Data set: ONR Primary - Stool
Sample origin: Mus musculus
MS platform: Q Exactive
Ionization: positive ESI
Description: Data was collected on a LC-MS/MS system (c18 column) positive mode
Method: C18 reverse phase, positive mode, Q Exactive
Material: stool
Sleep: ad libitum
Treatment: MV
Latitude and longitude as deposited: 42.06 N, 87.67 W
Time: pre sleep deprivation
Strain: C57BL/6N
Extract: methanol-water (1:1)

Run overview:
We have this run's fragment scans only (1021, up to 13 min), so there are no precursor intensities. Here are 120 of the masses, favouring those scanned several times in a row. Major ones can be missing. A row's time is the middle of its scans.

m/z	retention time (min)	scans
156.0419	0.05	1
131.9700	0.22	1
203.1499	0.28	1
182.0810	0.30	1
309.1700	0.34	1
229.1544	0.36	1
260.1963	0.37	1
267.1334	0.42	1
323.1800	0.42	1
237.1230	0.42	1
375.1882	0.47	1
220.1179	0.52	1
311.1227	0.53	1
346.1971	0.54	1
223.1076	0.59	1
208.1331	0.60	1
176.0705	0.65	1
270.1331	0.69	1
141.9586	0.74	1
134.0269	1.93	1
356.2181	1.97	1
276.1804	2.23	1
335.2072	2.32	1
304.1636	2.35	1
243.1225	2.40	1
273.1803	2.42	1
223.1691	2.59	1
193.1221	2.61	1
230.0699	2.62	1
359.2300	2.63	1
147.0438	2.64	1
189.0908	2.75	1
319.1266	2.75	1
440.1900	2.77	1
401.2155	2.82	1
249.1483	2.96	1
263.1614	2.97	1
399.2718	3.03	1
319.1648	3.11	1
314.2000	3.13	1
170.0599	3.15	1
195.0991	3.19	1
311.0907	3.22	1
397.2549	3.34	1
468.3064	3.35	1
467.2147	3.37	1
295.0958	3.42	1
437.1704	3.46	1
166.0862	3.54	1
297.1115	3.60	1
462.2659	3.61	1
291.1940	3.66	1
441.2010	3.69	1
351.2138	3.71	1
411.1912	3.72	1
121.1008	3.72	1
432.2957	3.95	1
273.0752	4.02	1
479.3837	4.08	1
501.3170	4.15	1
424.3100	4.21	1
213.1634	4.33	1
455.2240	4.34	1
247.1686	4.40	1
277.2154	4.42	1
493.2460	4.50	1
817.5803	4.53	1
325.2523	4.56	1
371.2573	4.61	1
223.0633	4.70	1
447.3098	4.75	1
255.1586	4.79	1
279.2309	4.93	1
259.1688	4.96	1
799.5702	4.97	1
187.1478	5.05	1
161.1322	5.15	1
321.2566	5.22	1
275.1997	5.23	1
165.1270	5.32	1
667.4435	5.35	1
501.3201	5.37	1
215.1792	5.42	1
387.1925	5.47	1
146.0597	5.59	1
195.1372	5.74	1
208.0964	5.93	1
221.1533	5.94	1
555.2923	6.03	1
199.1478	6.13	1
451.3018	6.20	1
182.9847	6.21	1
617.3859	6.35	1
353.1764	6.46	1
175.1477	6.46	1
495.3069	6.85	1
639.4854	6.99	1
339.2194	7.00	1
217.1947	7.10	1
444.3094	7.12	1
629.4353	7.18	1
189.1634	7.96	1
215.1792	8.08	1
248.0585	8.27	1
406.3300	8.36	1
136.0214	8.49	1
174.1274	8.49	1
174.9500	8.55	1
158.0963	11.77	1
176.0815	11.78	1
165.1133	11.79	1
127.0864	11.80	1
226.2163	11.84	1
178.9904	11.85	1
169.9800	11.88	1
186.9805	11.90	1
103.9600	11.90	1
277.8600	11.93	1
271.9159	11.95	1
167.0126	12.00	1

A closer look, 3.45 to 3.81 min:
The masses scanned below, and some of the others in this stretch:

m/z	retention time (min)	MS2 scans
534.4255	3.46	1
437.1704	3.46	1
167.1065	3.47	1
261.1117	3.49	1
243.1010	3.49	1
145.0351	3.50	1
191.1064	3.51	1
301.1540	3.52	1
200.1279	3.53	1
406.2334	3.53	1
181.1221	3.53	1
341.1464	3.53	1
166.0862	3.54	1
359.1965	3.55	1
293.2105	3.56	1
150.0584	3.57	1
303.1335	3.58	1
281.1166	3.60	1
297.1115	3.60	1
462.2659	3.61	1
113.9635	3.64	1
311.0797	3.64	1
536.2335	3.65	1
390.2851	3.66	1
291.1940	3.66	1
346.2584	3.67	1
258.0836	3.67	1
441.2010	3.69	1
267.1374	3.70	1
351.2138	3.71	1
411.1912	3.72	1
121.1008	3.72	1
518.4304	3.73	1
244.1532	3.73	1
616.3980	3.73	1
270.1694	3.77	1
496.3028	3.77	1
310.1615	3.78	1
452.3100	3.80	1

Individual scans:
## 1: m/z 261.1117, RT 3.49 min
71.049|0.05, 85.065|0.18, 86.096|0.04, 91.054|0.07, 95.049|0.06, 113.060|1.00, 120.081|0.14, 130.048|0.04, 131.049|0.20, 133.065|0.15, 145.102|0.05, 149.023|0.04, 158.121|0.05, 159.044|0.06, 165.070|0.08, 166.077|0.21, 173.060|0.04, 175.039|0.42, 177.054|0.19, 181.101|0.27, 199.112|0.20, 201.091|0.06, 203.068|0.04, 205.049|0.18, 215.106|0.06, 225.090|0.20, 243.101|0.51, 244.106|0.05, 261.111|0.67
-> Formula only (level 4): ion C15H17O4+; adduct uncertain.
Peak assignments:
- m/z 71.049 C4H7O+ loss of C11H10O3
- m/z 85.065 C5H9O+ loss of C10H8O3
- m/z 91.054 C7H7+ loss of C8H10O4
- m/z 95.049 C6H7O+ loss of C9H10O3
- m/z 113.060 C6H9O2+ loss of C9H8O2
- m/z 131.049 C9H7O+ loss of C6H10O3
- m/z 133.065 C9H9O+ loss of C6H8O3
- m/z 145.102 C11H13+ loss of C4H4O4
- m/z 149.023 C8H5O3+ loss of C7H12O
- m/z 159.044 C10H7O2+ loss of C5H10O2
- m/z 165.070 C13H9+
- m/z 166.077 C13H10+•
- m/z 175.039 C10H7O3+ loss of C5H10O
- m/z 177.054 C10H9O3+ loss of C5H8O
- m/z 181.101 C14H13+ loss of CH4O4
- m/z 199.112 C14H15O+ loss of CH2O3
- m/z 201.091 C13H13O2+ loss of C2H4O2
- m/z 205.049 C11H9O4+ loss of C4H8
- m/z 215.106 C14H15O2+ loss of CH2O2
- m/z 225.090 C15H13O2+ loss of 2 H2O
- m/z 243.101 C15H15O3+ loss of H2O
- m/z 261.111 C15H17O4+ precursor

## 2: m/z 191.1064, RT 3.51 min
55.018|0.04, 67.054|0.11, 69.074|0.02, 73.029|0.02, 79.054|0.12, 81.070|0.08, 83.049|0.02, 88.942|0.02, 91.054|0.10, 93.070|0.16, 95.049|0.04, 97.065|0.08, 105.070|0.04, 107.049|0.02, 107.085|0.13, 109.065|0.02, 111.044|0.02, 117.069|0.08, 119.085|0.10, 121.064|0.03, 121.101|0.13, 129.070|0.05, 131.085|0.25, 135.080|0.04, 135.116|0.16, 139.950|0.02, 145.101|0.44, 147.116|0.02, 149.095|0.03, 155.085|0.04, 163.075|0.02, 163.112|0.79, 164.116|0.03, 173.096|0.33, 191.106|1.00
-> Composition C12H15O2+; not identified further.
Ranked candidates:
- CCC=Cc1oc(O)c2c1CCC=C2 as [M+H]+ 0.09
- O=C1CC2CCC(=O)C2CC=CCCO1 as [M+H-H2O]+ 0.05
- O=C(O)CCCCCCC1=CC=CC1=O as [M+H-H2O]+ (in silico) 0.04
- something else 0.82
Peak assignments:
- m/z 55.018 C3H3O+ loss of C9H12O
- m/z 67.054 C5H7+ loss of C7H8O2
- m/z 79.054 C6H7+ loss of C6H8O2
- m/z 81.070 C6H9+ loss of C6H6O2
- m/z 91.054 C7H7+ loss of C5H8O2
- m/z 93.070 C7H9+ loss of C5H6O2
- m/z 95.049 C6H7O+ loss of C6H8O
- m/z 97.065 C6H9O+ loss of C6H6O
- m/z 105.070 C8H9+ loss of C4H6O2
- m/z 107.085 C8H11+ loss of C4H4O2
- m/z 117.069 C9H9+ loss of C3H6O2
- m/z 119.085 C9H11+ loss of C3H4O2
- m/z 121.064 C8H9O+ loss of C4H6O
- m/z 121.101 C9H13+ loss of C3H2O2
- m/z 129.070 C10H9+ loss of C2H6O2
- m/z 131.085 C10H11+ loss of C2H4O2
- m/z 135.080 C9H11O+ loss of C3H4O
- m/z 135.116 C10H15+ loss of C2O2
- m/z 145.101 C11H13+ loss of CH2O2
- m/z 155.085 C12H11+ loss of 2 H2O
- m/z 163.112 C11H15O+ loss of CO
- m/z 173.096 C12H13O+ loss of H2O
- m/z 191.106 C12H15O2+ precursor

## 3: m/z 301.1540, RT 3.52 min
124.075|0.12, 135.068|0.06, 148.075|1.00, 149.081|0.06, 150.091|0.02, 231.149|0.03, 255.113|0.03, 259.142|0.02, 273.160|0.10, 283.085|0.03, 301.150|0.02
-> Composition C17H21N2O3+; not identified further.
Peak assignments:
- m/z 124.075 C7H10NO+ loss of C10H11NO2
- m/z 148.075 C9H10NO+ loss of C8H11NO2
- m/z 273.160 C16H21N2O2+ loss of CO

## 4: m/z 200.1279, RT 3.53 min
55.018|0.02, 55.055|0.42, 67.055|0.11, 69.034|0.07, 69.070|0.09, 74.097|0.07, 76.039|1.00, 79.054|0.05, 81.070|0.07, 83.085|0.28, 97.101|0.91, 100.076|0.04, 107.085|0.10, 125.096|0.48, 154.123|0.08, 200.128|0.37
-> Composition C10H18NO3+; not identified further. Class: Carboxylic acids and derivatives.
Peak assignments:
- m/z 55.055 C4H7+ loss of C6H11NO3
- m/z 67.055 C5H7+ loss of C5H11NO3
- m/z 69.034 C4H5O+ loss of C6H13NO2
- m/z 69.070 C5H9+ loss of C5H9NO3
- m/z 74.097 C4H12N+ loss of C6H6O3
- m/z 76.039 C2H6NO2+ loss of C8H12O
- m/z 79.054 C6H7+ loss of C4H11NO3
- m/z 81.070 C6H9+ loss of C4H9NO3
- m/z 83.085 C6H11+ loss of C4H7NO3
- m/z 97.101 C7H13+ loss of C3H5NO3
- m/z 107.085 C8H11+ loss of C2H7NO3
- m/z 125.096 C8H13O+ loss of C2H5NO2
- m/z 154.123 C9H16NO+ loss of CH2O2
- m/z 200.128 C10H18NO3+ precursor

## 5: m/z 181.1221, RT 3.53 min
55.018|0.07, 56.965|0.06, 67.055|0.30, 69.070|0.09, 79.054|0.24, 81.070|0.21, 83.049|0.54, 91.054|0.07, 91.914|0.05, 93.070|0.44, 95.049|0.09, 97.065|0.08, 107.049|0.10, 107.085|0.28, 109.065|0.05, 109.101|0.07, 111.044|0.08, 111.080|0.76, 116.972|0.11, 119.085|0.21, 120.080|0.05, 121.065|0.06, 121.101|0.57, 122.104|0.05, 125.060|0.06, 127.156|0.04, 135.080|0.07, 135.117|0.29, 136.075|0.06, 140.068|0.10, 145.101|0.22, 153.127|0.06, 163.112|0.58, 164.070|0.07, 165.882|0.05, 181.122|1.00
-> Composition C11H17O2+; not identified further.
Peak assignments:
- m/z 55.018 C3H3O+ loss of C8H14O
- m/z 67.055 C5H7+ loss of C6H10O2
- m/z 69.070 C5H9+ loss of C6H8O2
- m/z 79.054 C6H7+ loss of C5H10O2
- m/z 81.070 C6H9+ loss of C5H8O2
- m/z 83.049 C5H7O+ loss of C6H10O
- m/z 91.054 C7H7+ loss of C4H10O2
- m/z 93.070 C7H9+ loss of C4H8O2
- m/z 95.049 C6H7O+ loss of C5H10O
- m/z 97.065 C6H9O+ loss of C5H8O
- m/z 107.049 C7H7O+ loss of C4H10O
- m/z 107.085 C8H11+ loss of C3H6O2
- m/z 109.065 C7H9O+ loss of C4H8O
- m/z 109.101 C8H13+ loss of C3H4O2
- m/z 111.044 C6H7O2+ loss of C5H10
- m/z 111.080 C7H11O+ loss of C4H6O
- m/z 119.085 C9H11+ loss of C2H6O2
- m/z 121.065 C8H9O+ loss of C3H8O
- m/z 121.101 C9H13+ loss of C2H4O2
- m/z 125.060 C7H9O2+ loss of C4H8
- m/z 135.080 C9H11O+ loss of C2H6O
- m/z 135.117 C10H15+ loss of CH2O2
- m/z 145.101 C11H13+ loss of 2 H2O
- m/z 153.127 C10H17O+ loss of CO
- m/z 163.112 C11H15O+ loss of H2O
- m/z 181.122 C11H17O2+ precursor

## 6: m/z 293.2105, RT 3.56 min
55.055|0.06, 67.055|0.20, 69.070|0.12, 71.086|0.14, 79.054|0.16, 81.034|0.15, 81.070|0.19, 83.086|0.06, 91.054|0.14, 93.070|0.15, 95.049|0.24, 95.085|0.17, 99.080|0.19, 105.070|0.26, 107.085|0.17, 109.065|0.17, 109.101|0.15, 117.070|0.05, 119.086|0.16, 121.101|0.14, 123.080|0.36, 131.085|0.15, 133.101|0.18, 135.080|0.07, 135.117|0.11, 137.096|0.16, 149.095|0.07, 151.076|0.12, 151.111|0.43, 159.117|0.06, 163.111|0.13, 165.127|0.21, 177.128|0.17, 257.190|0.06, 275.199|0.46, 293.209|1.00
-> Composition C18H29O3+; not identified further. Class: Fatty Acyls.
Peak assignments:
- m/z 55.055 C4H7+
- m/z 67.055 C5H7+
- m/z 69.070 C5H9+
- m/z 71.086 C5H11+
- m/z 79.054 C6H7+
- m/z 81.034 C5H5O+
- m/z 81.070 C6H9+
- m/z 83.086 C6H11+
- m/z 91.054 C7H7+
- m/z 93.070 C7H9+
- m/z 95.049 C6H7O+ loss of C12H22O2
- m/z 95.085 C7H11+ loss of C11H18O3
- m/z 99.080 C6H11O+ loss of C12H18O2
- m/z 105.070 C8H9+ loss of C10H20O3
- m/z 107.085 C8H11+ loss of C10H18O3
- m/z 109.065 C7H9O+ loss of C11H20O2
- m/z 109.101 C8H13+ loss of C10H16O3
- m/z 117.070 C9H9+ loss of C9H20O3
- m/z 119.086 C9H11+ loss of C9H18O3
- m/z 121.101 C9H13+ loss of C9H16O3
- m/z 123.080 C8H11O+ loss of C10H18O2
- m/z 131.085 C10H11+ loss of C8H18O3
- m/z 133.101 C10H13+ loss of C8H16O3
- m/z 135.080 C9H11O+ loss of C9H18O2
- m/z 135.117 C10H15+ loss of C8H14O3
- m/z 137.096 C9H13O+ loss of C9H16O2
- m/z 149.095 C10H13O+ loss of C8H16O2
- m/z 151.076 C9H11O2+ loss of C9H18O
- m/z 151.111 C10H15O+ loss of C8H14O2
- m/z 159.117 C12H15+ loss of C6H14O3
- m/z 163.111 C11H15O+ loss of C7H14O2
- m/z 165.127 C11H17O+ loss of C7H12O2
- m/z 177.128 C12H17O+ loss of C6H12O2
- m/z 257.190 C18H25O+ loss of 2 H2O
- m/z 275.199 C18H27O2+ loss of H2O
- m/z 293.209 C18H29O3+ precursor

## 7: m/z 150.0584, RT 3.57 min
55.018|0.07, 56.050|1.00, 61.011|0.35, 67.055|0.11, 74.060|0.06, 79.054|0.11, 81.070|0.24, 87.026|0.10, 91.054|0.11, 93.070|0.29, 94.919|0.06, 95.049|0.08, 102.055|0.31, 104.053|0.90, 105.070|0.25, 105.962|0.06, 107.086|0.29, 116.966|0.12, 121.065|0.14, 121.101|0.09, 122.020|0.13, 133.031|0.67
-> [M+H]+ of C5H11NO2S: Methionine, CSCCC(N)C(=O)O. Class: Carboxylic acids and derivatives.
Ranked candidates for C5H11NO2S [M+H]+:
- Methionine, CSCCC(N)C(=O)O 0.98
- something else 0.02
Peak assignments:
- m/z 55.018 C3H3O+
- m/z 56.050 C3H6N+ loss of C2H6O2S
- m/z 61.011 C2H5S+ loss of C3H7NO2
- m/z 67.055 C5H7+
- m/z 74.060 C3H8NO+ loss of C2H4OS
- m/z 87.026 C4H7S+ loss of CH5NO2
- m/z 102.055 C4H8NO2+ loss of CH4S
- m/z 104.053 C4H10NS+ loss of CH2O2
- m/z 133.031 C5H9O2S+ loss of NH3

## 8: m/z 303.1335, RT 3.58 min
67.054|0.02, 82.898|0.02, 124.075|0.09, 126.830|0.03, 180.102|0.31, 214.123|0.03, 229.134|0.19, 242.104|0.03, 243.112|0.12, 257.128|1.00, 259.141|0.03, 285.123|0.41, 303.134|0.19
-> C16H19N2O4+; most likely C16H18N2O4 as [M+H]+. No structure assigned.
Ranked candidates for C16H18N2O4 [M+H]+:
- C=CC1=C(C)C(=CC2=C(C)C(CCC(=O)O)C(=O)N2)NC1=O 0.17
- something else 0.83
Peak assignments:
- m/z 124.075 C7H10NO+ loss of C9H9NO3
- m/z 180.102 C10H14NO2+ loss of C6H5NO2
- m/z 229.134 C14H17N2O+ loss of C2H2O3
- m/z 243.112 C14H15N2O2+ loss of C2H4O2
- m/z 257.128 C15H17N2O2+ loss of CH2O2
- m/z 285.123 C16H17N2O3+ loss of H2O
- m/z 303.134 C16H19N2O4+ precursor

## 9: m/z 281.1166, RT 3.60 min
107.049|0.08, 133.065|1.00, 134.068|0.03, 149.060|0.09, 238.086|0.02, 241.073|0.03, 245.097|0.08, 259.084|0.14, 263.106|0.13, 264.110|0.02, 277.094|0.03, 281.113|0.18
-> Composition C18H17O3+; not identified further. Class: Furanoid lignans.
Peak assignments:
- m/z 107.049 C7H7O+ loss of C11H10O2
- m/z 133.065 C9H9O+ loss of C9H8O2
- m/z 149.060 C9H9O2+ loss of C9H8O
- m/z 263.106 C18H15O2+ loss of H2O

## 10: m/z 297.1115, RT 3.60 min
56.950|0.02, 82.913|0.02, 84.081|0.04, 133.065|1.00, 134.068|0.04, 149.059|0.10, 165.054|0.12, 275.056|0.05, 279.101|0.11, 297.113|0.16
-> Composition C18H17O4+; not identified further.
Peak assignments:
- m/z 133.065 C9H9O+ loss of C9H8O3
- m/z 149.059 C9H9O2+ loss of C9H8O2
- m/z 165.054 C9H9O3+ loss of C9H8O
- m/z 279.101 C18H15O3+ loss of H2O
- m/z 297.113 C18H17O4+ precursor

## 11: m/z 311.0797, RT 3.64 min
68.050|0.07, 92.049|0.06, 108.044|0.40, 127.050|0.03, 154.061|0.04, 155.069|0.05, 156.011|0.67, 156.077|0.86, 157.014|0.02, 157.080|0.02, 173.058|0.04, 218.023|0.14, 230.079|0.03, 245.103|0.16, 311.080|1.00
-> [M+H]+, C12H14N4O4S, COc1cc(NS(=O)(=O)c2ccc(N)cc2)nc(OC)n1, Sulfadimethoxine [level 2] Could also be Sulfadoxine (COc1ncnc(NS(=O)(=O)c2ccc(N)cc2)c1OC). Class: Benzenoids > Benzene and substituted derivatives.
Peak assignments:
- m/z 92.049 C6H6N+
- m/z 108.044 C6H6NO+
- m/z 127.050 C5H7N2O2+ loss of C7H8N2O2S
- m/z 154.061 C6H8N3O2+ loss of C6H7NO2S
- m/z 156.011 C6H6NO2S+ loss of C6H9N3O2
- m/z 156.077 C6H10N3O2+ loss of C6H5NO2S
- m/z 218.023 C6H8N3O4S+ loss of C6H7N
- m/z 245.103 C12H13N4O2+ loss of H2O2S
- m/z 311.080 C12H15N4O4S+ precursor

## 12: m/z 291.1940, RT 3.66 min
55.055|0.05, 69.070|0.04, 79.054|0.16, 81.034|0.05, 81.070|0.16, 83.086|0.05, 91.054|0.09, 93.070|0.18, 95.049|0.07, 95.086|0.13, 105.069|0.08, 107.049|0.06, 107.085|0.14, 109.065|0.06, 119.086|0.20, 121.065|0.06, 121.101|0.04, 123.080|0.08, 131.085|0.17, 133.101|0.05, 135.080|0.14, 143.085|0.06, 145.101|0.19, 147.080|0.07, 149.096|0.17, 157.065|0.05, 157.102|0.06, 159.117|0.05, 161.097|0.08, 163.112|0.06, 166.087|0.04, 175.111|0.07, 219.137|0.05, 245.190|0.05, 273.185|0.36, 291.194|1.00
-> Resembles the [M+H]+ spectrum of FA 18:4;O (m/z 293.2111); the precursor differs by -H2. Likely C18H26O3, observed as [M+H]+. Reads as two fewer hydrogens (one more ring or double bond). Treat the relationship as a lead only.
Peak assignments:
- m/z 55.055 C4H7+
- m/z 69.070 C5H9+
- m/z 79.054 C6H7+
- m/z 81.034 C5H5O+
- m/z 81.070 C6H9+
- m/z 83.086 C6H11+
- m/z 91.054 C7H7+
- m/z 93.070 C7H9+ loss of C11H18O3
- m/z 95.049 C6H7O+ loss of C12H20O2
- m/z 95.086 C7H11+ loss of C11H16O3
- m/z 105.069 C8H9+ loss of C10H18O3
- m/z 107.049 C7H7O+ loss of C11H20O2
- m/z 107.085 C8H11+ loss of C10H16O3
- m/z 109.065 C7H9O+ loss of C11H18O2
- m/z 119.086 C9H11+ loss of C9H16O3
- m/z 121.065 C8H9O+ loss of C10H18O2
- m/z 121.101 C9H13+ loss of C9H14O3
- m/z 123.080 C8H11O+ loss of C10H16O2
- m/z 131.085 C10H11+ loss of C8H16O3
- m/z 133.101 C10H13+ loss of C8H14O3
- m/z 135.080 C9H11O+ loss of C9H16O2
- m/z 143.085 C11H11+ loss of C7H16O3
- m/z 145.101 C11H13+ loss of C7H14O3
- m/z 147.080 C10H11O+ loss of C8H16O2
- m/z 149.096 C10H13O+ loss of C8H14O2
- m/z 157.102 C12H13+ loss of C6H14O3
- m/z 159.117 C12H15+ loss of C6H12O3
- m/z 161.097 C11H13O+ loss of C7H14O2
- m/z 163.112 C11H15O+ loss of C7H12O2
- m/z 175.111 C12H15O+ loss of C6H12O2
- m/z 273.185 C18H25O2+ loss of H2O
- m/z 291.194 C18H27O3+ precursor

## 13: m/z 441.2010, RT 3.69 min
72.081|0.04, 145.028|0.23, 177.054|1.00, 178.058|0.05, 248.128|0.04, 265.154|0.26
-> Level 2: Diferuloyl putrescine | C24H28N2O6 | [M+H]+ | COc1cc(C=CC(=O)NCCCCNC(=O)C=Cc2ccc(O)c(OC)c2)ccc1O.
Peak assignments:
- m/z 145.028 C9H5O2+
- m/z 177.054 C10H9O3+ feruloyl acylium
- m/z 248.128 C14H18NO3+ loss of C10H11NO3
- m/z 265.154 C14H21N2O3+ loss of C10H8O3

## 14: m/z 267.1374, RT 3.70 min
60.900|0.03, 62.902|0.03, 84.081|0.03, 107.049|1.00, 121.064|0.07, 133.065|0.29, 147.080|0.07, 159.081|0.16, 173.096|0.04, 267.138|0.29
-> Composition C18H19O2+; not identified further.
Peak assignments:
- m/z 107.049 C7H7O+ loss of C11H12O
- m/z 121.064 C8H9O+ loss of C10H10O
- m/z 133.065 C9H9O+ loss of C9H10O
- m/z 147.080 C10H11O+ loss of C8H8O
- m/z 159.081 C11H11O+ loss of C7H8O
- m/z 173.096 C12H13O+ loss of C6H6O
- m/z 267.138 C18H19O2+ precursor

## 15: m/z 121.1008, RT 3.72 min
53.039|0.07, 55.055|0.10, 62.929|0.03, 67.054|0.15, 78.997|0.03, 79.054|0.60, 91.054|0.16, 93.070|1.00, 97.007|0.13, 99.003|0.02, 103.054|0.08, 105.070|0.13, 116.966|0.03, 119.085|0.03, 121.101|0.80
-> Composition C9H13+; not identified further.
Peak assignments:
- m/z 53.039 C4H5+ loss of C5H8
- m/z 55.055 C4H7+ loss of C5H6
- m/z 67.054 C5H7+ loss of C4H6
- m/z 79.054 C6H7+ loss of C3H6
- m/z 91.054 C7H7+ loss of C2H6
- m/z 93.070 C7H9+ loss of C2H4
- m/z 105.070 C8H9+ loss of CH4
- m/z 121.101 C9H13+ precursor

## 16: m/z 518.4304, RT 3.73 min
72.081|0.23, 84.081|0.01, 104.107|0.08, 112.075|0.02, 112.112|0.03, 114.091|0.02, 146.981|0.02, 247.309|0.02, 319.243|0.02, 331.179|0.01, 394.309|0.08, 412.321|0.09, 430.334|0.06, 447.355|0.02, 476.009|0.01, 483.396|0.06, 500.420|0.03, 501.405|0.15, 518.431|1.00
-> Composition C31H56N3O3+; not identified further. Class: Steroids and steroid derivatives.
Peak assignments:
- m/z 72.081 C4H10N+
- m/z 84.081 C5H10N+
- m/z 104.107 C5H14NO+
- m/z 112.075 C6H10NO+
- m/z 112.112 C7H14N+
- m/z 114.091 C6H12NO+
- m/z 483.396 C31H51N2O2+ loss of H2O + NH3
- m/z 500.420 C31H54N3O2+ loss of H2O
- m/z 501.405 C31H53N2O3+ loss of NH3
- m/z 518.431 C31H56N3O3+ precursor

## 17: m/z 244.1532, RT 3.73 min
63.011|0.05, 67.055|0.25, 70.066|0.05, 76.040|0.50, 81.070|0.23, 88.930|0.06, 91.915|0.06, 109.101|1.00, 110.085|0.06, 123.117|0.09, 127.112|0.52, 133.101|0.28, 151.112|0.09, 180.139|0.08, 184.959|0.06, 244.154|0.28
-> Composition C12H22NO4+; not identified further.
Peak assignments:
- m/z 67.055 C5H7+ loss of C7H15NO4
- m/z 70.066 C4H8N+ loss of C8H14O4
- m/z 76.040 C2H6NO2+ loss of C10H16O2
- m/z 81.070 C6H9+ loss of C6H13NO4
- m/z 109.101 C8H13+ loss of C4H9NO4
- m/z 123.117 C9H15+ loss of C3H7NO4
- m/z 127.112 C8H15O+ loss of C4H7NO3
- m/z 133.101 C10H13+
- m/z 151.112 C10H15O+ loss of C2H7NO3
- m/z 180.139 C11H18NO+ loss of CH2O2 + H2O
- m/z 244.154 C12H22NO4+ precursor

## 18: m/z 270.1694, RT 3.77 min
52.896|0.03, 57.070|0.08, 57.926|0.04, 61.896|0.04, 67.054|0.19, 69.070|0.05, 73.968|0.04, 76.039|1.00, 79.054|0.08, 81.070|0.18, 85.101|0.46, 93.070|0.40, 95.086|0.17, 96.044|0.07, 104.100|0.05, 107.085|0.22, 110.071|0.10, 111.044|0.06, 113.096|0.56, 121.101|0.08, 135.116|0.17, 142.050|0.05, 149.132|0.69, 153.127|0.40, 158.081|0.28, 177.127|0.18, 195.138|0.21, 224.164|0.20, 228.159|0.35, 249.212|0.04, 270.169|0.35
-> Composition C14H24NO4+; not identified further. Class: Carboxylic acids and derivatives.
Peak assignments:
- m/z 57.070 C4H9+
- m/z 67.054 C5H7+
- m/z 69.070 C5H9+
- m/z 76.039 C2H6NO2+ loss of C12H18O2
- m/z 79.054 C6H7+ loss of C8H17NO4
- m/z 81.070 C6H9+ loss of C8H15NO4
- m/z 85.101 C6H13+ loss of C8H11NO4
- m/z 93.070 C7H9+ loss of C7H15NO4
- m/z 95.086 C7H11+ loss of C7H13NO4
- m/z 96.044 C5H6NO+ loss of C9H18O3
- m/z 107.085 C8H11+ loss of C6H13NO4
- m/z 111.044 C6H7O2+ loss of C8H17NO2
- m/z 113.096 C7H13O+ loss of C7H11NO3
- m/z 121.101 C9H13+ loss of C5H11NO4
- m/z 135.116 C10H15+ loss of C4H9NO4
- m/z 142.050 C6H8NO3+ loss of C8H16O
- m/z 149.132 C11H17+ loss of C3H7NO4
- m/z 153.127 C10H17O+ loss of C4H7NO3
- m/z 158.081 C7H12NO3+ loss of C7H12O
- m/z 177.127 C12H17O+ loss of C2H7NO3
- m/z 195.138 C12H19O2+ loss of C2H5NO2
- m/z 224.164 C13H22NO2+ loss of CH2O2
- m/z 228.159 C12H22NO3+ loss of C2H2O
- m/z 270.169 C14H24NO4+ precursor

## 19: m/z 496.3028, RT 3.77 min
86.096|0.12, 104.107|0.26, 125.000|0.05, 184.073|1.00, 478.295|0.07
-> [M+H]+ of PC 15:0, C23H46NO8P.
Peak assignments:
- m/z 86.096 C5H12N+
- m/z 104.107 C5H14NO+
- m/z 125.000 C2H6O4P+
- m/z 184.073 C5H15NO4P+

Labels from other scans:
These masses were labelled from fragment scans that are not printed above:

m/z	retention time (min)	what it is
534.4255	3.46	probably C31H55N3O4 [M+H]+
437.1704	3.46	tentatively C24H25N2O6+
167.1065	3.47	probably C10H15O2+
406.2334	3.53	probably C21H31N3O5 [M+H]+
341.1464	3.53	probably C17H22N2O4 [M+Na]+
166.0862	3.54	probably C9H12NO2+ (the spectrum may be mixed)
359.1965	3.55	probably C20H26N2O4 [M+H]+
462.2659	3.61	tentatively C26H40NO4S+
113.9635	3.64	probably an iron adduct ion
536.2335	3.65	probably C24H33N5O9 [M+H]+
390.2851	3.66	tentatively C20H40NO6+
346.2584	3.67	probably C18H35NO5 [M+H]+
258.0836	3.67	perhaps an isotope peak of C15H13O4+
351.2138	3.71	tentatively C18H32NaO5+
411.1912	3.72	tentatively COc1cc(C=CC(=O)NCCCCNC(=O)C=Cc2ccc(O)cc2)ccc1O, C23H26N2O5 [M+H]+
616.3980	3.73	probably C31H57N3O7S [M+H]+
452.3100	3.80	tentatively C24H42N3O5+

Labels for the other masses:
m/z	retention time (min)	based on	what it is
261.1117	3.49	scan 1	C15H17O4+
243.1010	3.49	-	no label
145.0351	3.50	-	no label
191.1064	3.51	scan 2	C12H15O2+
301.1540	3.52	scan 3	C17H21N2O3+
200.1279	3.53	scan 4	C10H18NO3+
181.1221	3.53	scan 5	C11H17O2+
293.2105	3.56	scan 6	C18H29O3+
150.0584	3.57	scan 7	Methionine, C5H11NO2S [M+H]+
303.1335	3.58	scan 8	probably C16H18N2O4 [M+H]+
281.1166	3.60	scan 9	C18H17O3+
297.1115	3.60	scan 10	C18H17O4+
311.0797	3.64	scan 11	putatively Sulfadimethoxine or an isomer, C12H14N4O4S [M+H]+, often an added standard
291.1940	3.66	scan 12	probably C18H26O3 [M+H]+
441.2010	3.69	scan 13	putatively Diferuloyl putrescine, C24H28N2O6 [M+H]+
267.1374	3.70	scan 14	C18H19O2+
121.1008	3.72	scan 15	C9H13+
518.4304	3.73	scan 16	C31H56N3O3+
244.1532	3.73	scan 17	C12H22NO4+
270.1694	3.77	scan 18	C14H24NO4+
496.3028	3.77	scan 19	PC 15:0, C23H46NO8P [M+H]+
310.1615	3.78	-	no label